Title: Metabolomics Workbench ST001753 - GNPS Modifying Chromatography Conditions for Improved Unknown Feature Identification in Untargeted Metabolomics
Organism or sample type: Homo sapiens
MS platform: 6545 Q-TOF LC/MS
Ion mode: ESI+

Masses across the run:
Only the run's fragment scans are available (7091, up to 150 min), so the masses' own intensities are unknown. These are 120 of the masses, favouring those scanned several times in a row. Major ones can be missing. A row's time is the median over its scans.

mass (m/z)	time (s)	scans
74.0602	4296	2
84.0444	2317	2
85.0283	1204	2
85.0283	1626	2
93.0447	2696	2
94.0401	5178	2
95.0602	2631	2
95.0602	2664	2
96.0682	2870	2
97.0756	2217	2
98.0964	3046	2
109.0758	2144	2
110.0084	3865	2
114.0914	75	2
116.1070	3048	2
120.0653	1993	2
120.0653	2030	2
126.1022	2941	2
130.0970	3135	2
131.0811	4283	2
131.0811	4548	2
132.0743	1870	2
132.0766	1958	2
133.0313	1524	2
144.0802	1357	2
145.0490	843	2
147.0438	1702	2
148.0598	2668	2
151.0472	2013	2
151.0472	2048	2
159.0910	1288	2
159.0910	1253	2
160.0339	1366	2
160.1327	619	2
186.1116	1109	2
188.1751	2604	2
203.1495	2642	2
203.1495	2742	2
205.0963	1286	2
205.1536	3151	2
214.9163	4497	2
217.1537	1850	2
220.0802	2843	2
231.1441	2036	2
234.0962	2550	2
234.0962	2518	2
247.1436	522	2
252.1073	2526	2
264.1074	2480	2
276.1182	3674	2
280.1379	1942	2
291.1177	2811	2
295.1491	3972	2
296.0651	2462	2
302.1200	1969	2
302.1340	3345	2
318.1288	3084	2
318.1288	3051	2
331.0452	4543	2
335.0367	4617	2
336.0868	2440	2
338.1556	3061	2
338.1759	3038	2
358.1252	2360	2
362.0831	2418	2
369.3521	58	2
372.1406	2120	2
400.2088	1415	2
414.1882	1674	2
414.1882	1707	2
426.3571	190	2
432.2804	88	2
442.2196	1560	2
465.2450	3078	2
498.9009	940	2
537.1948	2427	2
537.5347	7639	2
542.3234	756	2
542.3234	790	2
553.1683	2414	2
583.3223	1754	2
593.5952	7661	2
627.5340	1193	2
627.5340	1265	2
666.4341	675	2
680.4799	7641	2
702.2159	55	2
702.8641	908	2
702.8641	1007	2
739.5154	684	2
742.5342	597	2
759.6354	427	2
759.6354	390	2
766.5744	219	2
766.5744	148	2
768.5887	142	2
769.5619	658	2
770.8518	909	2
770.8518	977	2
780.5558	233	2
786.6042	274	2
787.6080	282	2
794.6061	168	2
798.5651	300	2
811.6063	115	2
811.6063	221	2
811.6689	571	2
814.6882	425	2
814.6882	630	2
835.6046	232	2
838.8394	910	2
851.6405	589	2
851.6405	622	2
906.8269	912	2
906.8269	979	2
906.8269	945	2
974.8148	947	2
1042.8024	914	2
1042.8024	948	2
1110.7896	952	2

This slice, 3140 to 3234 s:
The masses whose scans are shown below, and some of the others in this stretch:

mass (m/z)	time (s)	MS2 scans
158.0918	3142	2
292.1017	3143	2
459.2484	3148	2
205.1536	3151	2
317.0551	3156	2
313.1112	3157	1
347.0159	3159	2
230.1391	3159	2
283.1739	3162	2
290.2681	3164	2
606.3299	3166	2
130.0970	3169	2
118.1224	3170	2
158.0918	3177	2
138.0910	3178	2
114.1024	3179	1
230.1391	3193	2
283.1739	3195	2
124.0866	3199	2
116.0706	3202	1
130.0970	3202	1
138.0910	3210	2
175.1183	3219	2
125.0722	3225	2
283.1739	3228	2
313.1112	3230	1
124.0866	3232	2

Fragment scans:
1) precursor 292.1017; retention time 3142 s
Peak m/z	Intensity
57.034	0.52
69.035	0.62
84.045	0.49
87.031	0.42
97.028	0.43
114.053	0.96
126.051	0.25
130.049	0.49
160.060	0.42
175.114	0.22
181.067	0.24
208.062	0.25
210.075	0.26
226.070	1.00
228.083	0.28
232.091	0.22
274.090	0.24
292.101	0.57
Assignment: Ion formula probably C11H18NO8+. (p = 0.61).
Peak assignments:
57.034 C3H5O+
69.035 C4H5O+
84.045 C4H6NO+
97.028 C5H5O2+
130.049 C5H8NO3+
160.060 C6H10NO4+
210.075 C10H12NO4+
226.070 C10H12NO5+
274.090 C11H16NO7+ (H2O lost)
292.101 C11H18NO8+ precursor

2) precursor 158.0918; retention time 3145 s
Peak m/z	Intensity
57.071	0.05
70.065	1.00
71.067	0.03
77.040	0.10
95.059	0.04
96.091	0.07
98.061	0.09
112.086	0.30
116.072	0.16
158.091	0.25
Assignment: Likely formula C6H11N3O2 ([M+H]+, ion C6H12N3O2+). (p = 0.97). Likely class: Carboxylic acids and derivatives.
Peak assignments:
70.065 C4H8N+ (C2H4N2O2 lost)
98.061 C5H8NO+ (CH4N2O lost)
112.086 C5H10N3+ (CH2O2 lost)
116.072 C5H10NO2+ (CH2N2 lost)
158.091 C6H12N3O2+ precursor

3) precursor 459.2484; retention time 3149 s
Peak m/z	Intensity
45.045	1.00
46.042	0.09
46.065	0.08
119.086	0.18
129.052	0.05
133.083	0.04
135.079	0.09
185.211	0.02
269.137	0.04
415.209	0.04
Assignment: Low-mass fragments fit 119.086 C9H11+, 46.065 C2H8N+. No formula scored well. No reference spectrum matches.

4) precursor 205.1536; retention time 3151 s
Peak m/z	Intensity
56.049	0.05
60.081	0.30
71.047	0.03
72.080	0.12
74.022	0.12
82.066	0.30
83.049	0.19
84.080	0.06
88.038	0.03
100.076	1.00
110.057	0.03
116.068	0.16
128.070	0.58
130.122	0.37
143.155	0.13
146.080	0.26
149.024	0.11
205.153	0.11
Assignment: Ion formula probably C9H21N2O3+. (p = 0.51).
Peak assignments:
56.049 C3H6N+
60.081 C3H10N+
72.080 C4H10N+
82.066 C5H8N+
83.049 C5H7O+
84.080 C5H10N+
100.076 C5H10NO+
128.070 C6H10NO2+
130.122 C7H16NO+ (C2H5NO2 lost)
143.155 C8H19N2+ (CH2O3 lost)
146.080 C6H12NO3+ (C3H9N lost)
205.153 C9H21N2O3+ precursor

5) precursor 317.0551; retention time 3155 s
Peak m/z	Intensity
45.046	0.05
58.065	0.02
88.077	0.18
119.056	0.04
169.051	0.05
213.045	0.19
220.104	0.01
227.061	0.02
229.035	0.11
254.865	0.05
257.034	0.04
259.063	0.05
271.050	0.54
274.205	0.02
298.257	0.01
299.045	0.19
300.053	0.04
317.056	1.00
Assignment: Precursor loses H2O to 299.045, CH2O2 to 271.050. Candidate ion formulas, none certain: C10H13N4O6S+, score 0.46. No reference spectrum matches.

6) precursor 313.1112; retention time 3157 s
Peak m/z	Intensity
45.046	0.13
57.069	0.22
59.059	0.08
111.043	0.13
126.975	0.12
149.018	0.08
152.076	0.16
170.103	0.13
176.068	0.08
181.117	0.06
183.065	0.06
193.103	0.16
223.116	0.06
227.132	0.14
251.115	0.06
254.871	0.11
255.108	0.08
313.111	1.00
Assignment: Low-mass fragments fit 170.103 C6H12N5O+, 59.059 C2H7N2+, 57.069 C4H9+. No formula scored well. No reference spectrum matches.

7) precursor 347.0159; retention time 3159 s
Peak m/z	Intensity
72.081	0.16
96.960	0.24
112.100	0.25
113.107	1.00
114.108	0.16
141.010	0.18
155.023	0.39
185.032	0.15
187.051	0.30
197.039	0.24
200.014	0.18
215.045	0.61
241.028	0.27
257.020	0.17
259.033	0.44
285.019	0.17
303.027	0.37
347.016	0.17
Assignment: Precursor loses CO2 to 303.027. Low-mass fragments fit 113.107 C6H13N2+, 72.081 C4H10N+. No formula scored well. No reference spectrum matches.

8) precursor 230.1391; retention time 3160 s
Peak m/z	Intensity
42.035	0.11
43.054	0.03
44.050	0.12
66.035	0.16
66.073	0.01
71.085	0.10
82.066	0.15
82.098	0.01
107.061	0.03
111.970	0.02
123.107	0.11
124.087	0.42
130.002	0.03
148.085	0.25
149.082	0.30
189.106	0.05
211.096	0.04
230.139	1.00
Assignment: Ion formula probably C12H16N5+. (p = 0.67).
Peak assignments:
42.035 C2H4N+
43.054 C3H7+
44.050 C2H6N+
71.085 C5H11+
82.066 C5H8N+
107.061 C6H7N2+
124.087 C6H10N3+
149.082 C7H9N4+ (C5H7N lost)
230.139 C12H16N5+ precursor

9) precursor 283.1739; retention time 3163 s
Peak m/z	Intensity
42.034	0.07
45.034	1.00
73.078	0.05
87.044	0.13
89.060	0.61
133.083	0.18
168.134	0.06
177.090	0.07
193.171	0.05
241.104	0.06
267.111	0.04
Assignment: Low-mass fragments fit 89.060 C4H9O2+, 87.044 C4H7O2+, 45.034 C2H5O+, 42.034 C2H4N+. Candidate ion formulas, none certain: C12H27O7+, score 0.41. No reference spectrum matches.

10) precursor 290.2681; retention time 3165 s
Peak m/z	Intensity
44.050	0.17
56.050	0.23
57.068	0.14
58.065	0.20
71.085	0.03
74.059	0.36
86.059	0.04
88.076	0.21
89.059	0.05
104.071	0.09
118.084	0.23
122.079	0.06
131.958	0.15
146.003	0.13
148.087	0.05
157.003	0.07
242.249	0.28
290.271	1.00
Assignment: Ion formula probably C16H36NO3+. (p = 0.68).
Chance of each structure for C16H35NO3 [M+H]+:
32% N,N-bis(2-hydroxyethyl)dodecan-1-amine oxide, CCCCCCCCCCCC[N+]([O-])(CCO)CCO
68% not listed
Peak assignments:
44.050 C2H6N+
56.050 C3H6N+
58.065 C3H8N+
71.085 C5H11+
74.059 C3H8NO+
86.059 C4H8NO+
88.076 C4H10NO+
104.071 C4H10NO2+
242.249 C15H32NO+ (CH4O2 lost)
290.271 C16H36NO3+ precursor

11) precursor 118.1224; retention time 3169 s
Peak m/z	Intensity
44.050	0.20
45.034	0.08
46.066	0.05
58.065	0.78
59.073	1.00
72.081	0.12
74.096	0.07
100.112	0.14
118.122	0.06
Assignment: [M+H]+ of C6H15NO, probably N,N-Diethylethanolamine, CCN(CC)CCO. (p = 0.80). Likely class: Organonitrogen compounds.
Chance of each structure for C6H15NO [M+H]+:
80% N,N-Diethylethanolamine, CCN(CC)CCO
20% not listed
Peak assignments:
44.050 C2H6N+ (C4H10O lost)
45.034 C2H5O+ (C4H11N lost)
46.066 C2H8N+ (C4H8O lost)
58.065 C3H8N+ (C3H8O lost)
72.081 C4H10N+ (C2H6O lost)
74.096 C4H12N+ (C2H4O lost)
100.112 C6H14N+ (H2O lost)
118.122 C6H16NO+ precursor

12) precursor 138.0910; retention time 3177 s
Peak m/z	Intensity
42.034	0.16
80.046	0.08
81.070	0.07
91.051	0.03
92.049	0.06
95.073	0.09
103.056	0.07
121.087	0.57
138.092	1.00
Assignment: The ion is C8H12NO+. A better scan would help confirm this.

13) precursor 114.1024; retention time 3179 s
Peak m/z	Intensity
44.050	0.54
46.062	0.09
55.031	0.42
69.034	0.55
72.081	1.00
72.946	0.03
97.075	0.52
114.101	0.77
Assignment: Likely formula C5H11N3 ([M+H]+, ion C5H12N3+). (p = 0.91).
Chance of each structure for C5H11N3 [M+H]+:
45% pyrrolidine-1-carboximidamide, N=C(N)N1CCCC1
4% 4,5,6,7-tetrahydro-1H-1,3-diazepin-2-amine, NC1=NCCCCN1
51% not listed
Peak assignments:
44.050 C2H6N+ (C3H6N2 lost)
72.081 C4H10N+ (CH2N2 lost)
97.075 C5H9N2+ (NH3 lost)
114.101 C5H12N3+ precursor

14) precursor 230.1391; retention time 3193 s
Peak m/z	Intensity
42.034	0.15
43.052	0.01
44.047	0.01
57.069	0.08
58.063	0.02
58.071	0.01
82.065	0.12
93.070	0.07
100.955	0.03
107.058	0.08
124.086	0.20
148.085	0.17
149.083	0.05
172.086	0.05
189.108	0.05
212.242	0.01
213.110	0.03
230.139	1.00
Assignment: The ion is C12H16N5+. (p = 0.94). Likely class: Diazines.
Peak assignments:
42.034 C2H4N+
57.069 C4H9+
82.065 C5H8N+
93.070 C7H9+
124.086 C6H10N3+
149.083 C7H9N4+ (C5H7N lost)
172.086 C10H10N3+ (C2H6N2 lost)
230.139 C12H16N5+ precursor

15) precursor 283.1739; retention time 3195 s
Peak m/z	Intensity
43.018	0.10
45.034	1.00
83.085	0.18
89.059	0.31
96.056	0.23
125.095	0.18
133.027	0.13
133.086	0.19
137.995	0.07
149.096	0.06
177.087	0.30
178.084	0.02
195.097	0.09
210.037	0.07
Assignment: Hexaethylene glycol, OCCOCCOCCOCCOCCOCCO; C12H26O7, [M+H]+. No standard was run. (p = 0.90). Likely class: Organooxygen compounds.
Chance of each structure for C12H26O7 [M+H]+:
90% Hexaethylene glycol, OCCOCCOCCOCCOCCOCCO
10% not listed
Peak assignments:
43.018 C2H3O+
45.034 C2H5O+
83.085 C6H11+
89.059 C4H9O2+
125.095 C8H13O+
133.086 C6H13O3+
149.096 C10H13O+

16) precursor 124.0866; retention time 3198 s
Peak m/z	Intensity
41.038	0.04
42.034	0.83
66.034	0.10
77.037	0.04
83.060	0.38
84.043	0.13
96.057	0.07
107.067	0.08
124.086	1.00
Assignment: The ion is C6H10N3+. (p = 0.98).
Peak assignments:
41.038 C3H5+ (C3H5N3 lost)
42.034 C2H4N+ (C4H6N2 lost)
66.034 C4H4N+ (C2H6N2 lost)
83.060 C4H7N2+ (C2H3N lost)
124.086 C6H10N3+ precursor

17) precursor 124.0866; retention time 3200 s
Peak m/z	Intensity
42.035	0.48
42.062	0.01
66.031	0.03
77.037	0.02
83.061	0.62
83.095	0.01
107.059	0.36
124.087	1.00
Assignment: The ion is C6H10N3+. (p = 1.00).
Peak assignments:
42.035 C2H4N+ (C4H6N2 lost)
83.061 C4H7N2+ (C2H3N lost)
107.059 C6H7N2+ (NH3 lost)
124.087 C6H10N3+ precursor

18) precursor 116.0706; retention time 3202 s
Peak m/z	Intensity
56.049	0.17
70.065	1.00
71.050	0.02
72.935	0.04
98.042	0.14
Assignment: Likely formula C5H9NO2 ([M+H]+, ion C5H10NO2+). (p = 0.93).
Chance of each structure:
6% CCC(O)C(N)C(=O)O as [M+H-H2O]+
4% 2-amino-3-methylbut-3-enoic acid, C=C(C)C(N)C(=O)O as [M+H]+
4% Proline, O=C(O)C1CCCN1 as [M+H]+
3% CC(=N)C(O)C(C)=O as [M+H]+ (in silico)
83% not listed
Peak assignments:
56.049 C3H6N+ (C2H4O2 lost)
70.065 C4H8N+ (CH2O2 lost)

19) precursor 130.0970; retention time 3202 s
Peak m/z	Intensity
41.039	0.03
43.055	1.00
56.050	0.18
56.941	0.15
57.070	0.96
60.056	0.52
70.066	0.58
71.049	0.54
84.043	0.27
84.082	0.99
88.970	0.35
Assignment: Likely formula C5H11N3O ([M+H]+, ion C5H12N3O+). (p = 0.91).
Chance of each structure:
17% 4-guanidinobutanal, N=C(N)NCCCC=O as [M+H]+
11% 1-(diaminomethylidene)pyrrolidin-1-ium-2-ol, NC(N)=[N+]1CCCC1O as [M+H]+
72% not listed
Peak assignments:
43.055 C3H7+ (C2H5N3O lost)
56.050 C3H6N+ (C2H6N2O lost)
57.070 C4H9+ (CH3N3O lost)
70.066 C4H8N+ (CH4N2O lost)
71.049 C4H7O+ (CH5N3 lost)

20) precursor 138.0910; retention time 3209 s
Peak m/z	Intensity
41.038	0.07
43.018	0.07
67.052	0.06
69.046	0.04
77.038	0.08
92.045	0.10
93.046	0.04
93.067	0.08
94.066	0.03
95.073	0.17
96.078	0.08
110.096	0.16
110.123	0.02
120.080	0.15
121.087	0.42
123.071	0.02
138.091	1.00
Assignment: Likely formula C8H11NO ([M+H]+, ion C8H12NO+). (p = 0.73).
Chance of each structure:
25% 2,4,6-Trimethylpyridine 1-oxide, Cc1cc(C)[n+]([O-])c(C)c1 as [M+H]+
13% 1-hydroxy-2,4,5-trimethylpyridin-1-ium, Cc1cc(C)[n+](O)cc1C as [M]+
9% 1-hydroxy-2,3,6-trimethylpyridin-1-ium, Cc1ccc(C)[n+](O)c1C as [M]+
7% 1-hydroxy-2,3,4-trimethylpyridin-1-ium, Cc1cc[n+](O)c(C)c1C as [M]+
4% 2,3,5-trimethyl-1-oxidopyridin-1-ium, Cc1cc(C)c(C)[n+]([O-])c1 as [M+H]+
42% not listed
Peak assignments:
41.038 C3H5+ (C5H7NO lost)
43.018 C2H3O+ (C6H9N lost)
77.038 C6H5+ (C2H7NO lost)
94.066 C6H8N+ (C2H4O lost)
110.096 C7H12N+ (CO lost)
120.080 C8H10N+ (H2O lost)
121.087 C8H11N+•
138.091 C8H12NO+ precursor

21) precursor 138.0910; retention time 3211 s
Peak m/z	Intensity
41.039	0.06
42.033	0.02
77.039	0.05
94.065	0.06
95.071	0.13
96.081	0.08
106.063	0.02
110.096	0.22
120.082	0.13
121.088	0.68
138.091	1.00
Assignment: Likely formula C8H11NO ([M+H]+, ion C8H12NO+). (p = 0.74).
Chance of each structure:
25% 2,4,6-Trimethylpyridine 1-oxide, Cc1cc(C)[n+]([O-])c(C)c1 as [M+H]+
13% 1-hydroxy-2,4,5-trimethylpyridin-1-ium, Cc1cc(C)[n+](O)cc1C as [M]+
9% 1-hydroxy-2,3,6-trimethylpyridin-1-ium, Cc1ccc(C)[n+](O)c1C as [M]+
7% 1-hydroxy-2,3,4-trimethylpyridin-1-ium, Cc1cc[n+](O)c(C)c1C as [M]+
4% 2,3,5-trimethyl-1-oxidopyridin-1-ium, Cc1cc(C)c(C)[n+]([O-])c1 as [M+H]+
42% not listed
Peak assignments:
41.039 C3H5+ (C5H7NO lost)
77.039 C6H5+ (C2H7NO lost)
94.065 C6H8N+ (C2H4O lost)
96.081 C6H10N+ (C2H2O lost)
110.096 C7H12N+ (CO lost)
121.088 C8H11N+•
138.091 C8H12NO+ precursor

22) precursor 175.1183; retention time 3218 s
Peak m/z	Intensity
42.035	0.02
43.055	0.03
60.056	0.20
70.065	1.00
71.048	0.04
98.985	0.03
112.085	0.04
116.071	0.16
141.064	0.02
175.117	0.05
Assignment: Putatively Arginine (C6H14N4O2, [M+H]+): N=C(N)NCCCC(N)C(=O)O. Compound class: Organic acids and derivatives > Carboxylic acids and derivatives.
Peak assignments:
70.065 C4H8N+
116.071 C5H10NO2+ (CH5N3 lost)
175.117 C6H15N4O2+ precursor

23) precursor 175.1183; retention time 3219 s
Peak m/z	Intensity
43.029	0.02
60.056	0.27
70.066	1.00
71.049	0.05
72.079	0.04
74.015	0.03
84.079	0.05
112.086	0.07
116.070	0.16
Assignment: Arginine, C6H14N4O2, [M+H]+, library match (level 2). SMILES N=C(N)NCCCC(N)C(=O)O. (Organic acids and derivatives / Carboxylic acids and derivatives).
Peak assignments:
70.066 C4H8N+
71.049 C4H7O+
72.079 C4H10N+
112.086 C5H10N3+ (CH5NO2 lost)
116.070 C5H10NO2+ (CH5N3 lost)

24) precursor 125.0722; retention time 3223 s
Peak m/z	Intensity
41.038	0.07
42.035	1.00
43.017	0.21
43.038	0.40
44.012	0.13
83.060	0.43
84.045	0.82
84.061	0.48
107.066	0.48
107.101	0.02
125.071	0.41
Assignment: The ion is C6H9N2O+. (p = 0.91).
Peak assignments:
41.038 C3H5+ (C3H4N2O lost)
42.035 C2H4N+ (C4H5NO lost)
43.017 C2H3O+ (C4H6N2 lost)
44.012 CH2NO+ (C5H7N lost)
83.060 C4H7N2+ (C2H2O lost)
84.045 C4H6NO+ (C2H3N lost)
125.071 C6H9N2O+ precursor

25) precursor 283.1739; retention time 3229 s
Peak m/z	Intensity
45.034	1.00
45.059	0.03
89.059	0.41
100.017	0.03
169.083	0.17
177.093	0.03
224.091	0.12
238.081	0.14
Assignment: Hexaethylene glycol, OCCOCCOCCOCCOCCOCCO; C12H26O7, [M+H]+. No standard was run. (p = 0.92). Likely class: Organooxygen compounds.
Chance of each structure for C12H26O7 [M+H]+:
92% Hexaethylene glycol, OCCOCCOCCOCCOCCOCCO
8% not listed
Peak assignments:
45.034 C2H5O+
89.059 C4H9O2+

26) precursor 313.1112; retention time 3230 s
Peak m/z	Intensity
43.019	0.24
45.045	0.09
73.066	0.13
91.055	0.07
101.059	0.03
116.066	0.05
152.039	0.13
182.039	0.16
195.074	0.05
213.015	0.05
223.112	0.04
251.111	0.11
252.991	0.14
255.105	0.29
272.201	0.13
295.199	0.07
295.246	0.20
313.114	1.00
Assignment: Low-mass fragments fit 91.055 C7H7+, 43.019 C2H3O+. No formula scored well. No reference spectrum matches.

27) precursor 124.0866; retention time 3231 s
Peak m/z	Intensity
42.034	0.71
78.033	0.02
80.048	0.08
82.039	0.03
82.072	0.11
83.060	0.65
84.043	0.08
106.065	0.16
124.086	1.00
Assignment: The ion is C6H10N3+. (p = 1.00).
Peak assignments:
42.034 C2H4N+ (C4H6N2 lost)
82.039 C3H4N3+ (C3H6 lost)
83.060 C4H7N2+ (C2H3N lost)
124.086 C6H10N3+ precursor

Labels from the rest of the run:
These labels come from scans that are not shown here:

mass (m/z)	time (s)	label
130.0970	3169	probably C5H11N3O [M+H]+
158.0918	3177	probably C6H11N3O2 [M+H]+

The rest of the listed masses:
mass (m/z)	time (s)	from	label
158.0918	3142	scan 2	probably C6H11N3O2 [M+H]+
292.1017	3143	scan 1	tentatively C11H18NO8+
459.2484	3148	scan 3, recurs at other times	not assigned (perhaps background, or a peak's tail)
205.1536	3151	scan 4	tentatively C9H21N2O3+
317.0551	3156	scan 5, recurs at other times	not assigned (perhaps background, or a peak's tail)
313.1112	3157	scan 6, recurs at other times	not assigned (perhaps background, or a peak's tail)
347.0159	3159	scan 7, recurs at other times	not assigned (perhaps background, or a peak's tail)
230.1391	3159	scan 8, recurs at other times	tentatively C12H16N5+ (perhaps background, or a peak's tail)
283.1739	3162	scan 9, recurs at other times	not assigned (perhaps background, or a peak's tail)
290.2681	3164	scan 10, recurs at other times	tentatively C16H36NO3+ (perhaps background, or a peak's tail)
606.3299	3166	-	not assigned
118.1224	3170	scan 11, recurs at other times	likely N,N-Diethylethanolamine, C6H15NO [M+H]+, usually a lab contaminant (perhaps background, or a peak's tail)
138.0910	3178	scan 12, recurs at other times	probably C8H12NO+ (perhaps background, or a peak's tail)
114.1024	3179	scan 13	probably C5H11N3 [M+H]+
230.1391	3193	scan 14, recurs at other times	C12H16N5+ (perhaps background, or a peak's tail)
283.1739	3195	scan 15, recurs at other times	Hexaethylene glycol, C12H26O7 [M+H]+, usually a lab contaminant (perhaps background, or a peak's tail)
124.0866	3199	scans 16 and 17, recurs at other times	C6H10N3+ (perhaps background, or a peak's tail)
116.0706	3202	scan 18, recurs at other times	probably C5H9NO2 [M+H]+ (perhaps background, or a peak's tail)
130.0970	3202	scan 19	probably C5H11N3O [M+H]+
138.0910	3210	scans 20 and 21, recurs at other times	probably C8H11NO [M+H]+ (perhaps background, or a peak's tail)
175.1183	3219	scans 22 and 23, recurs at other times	putatively Arginine, C6H14N4O2 [M+H]+ (perhaps background, or a peak's tail)
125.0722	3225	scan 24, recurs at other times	C6H9N2O+ (perhaps background, or a peak's tail)
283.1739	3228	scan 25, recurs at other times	Hexaethylene glycol, C12H26O7 [M+H]+, usually a lab contaminant (perhaps background, or a peak's tail)
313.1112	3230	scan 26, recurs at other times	not assigned (perhaps background, or a peak's tail)
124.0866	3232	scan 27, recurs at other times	C6H10N3+ (perhaps background, or a peak's tail)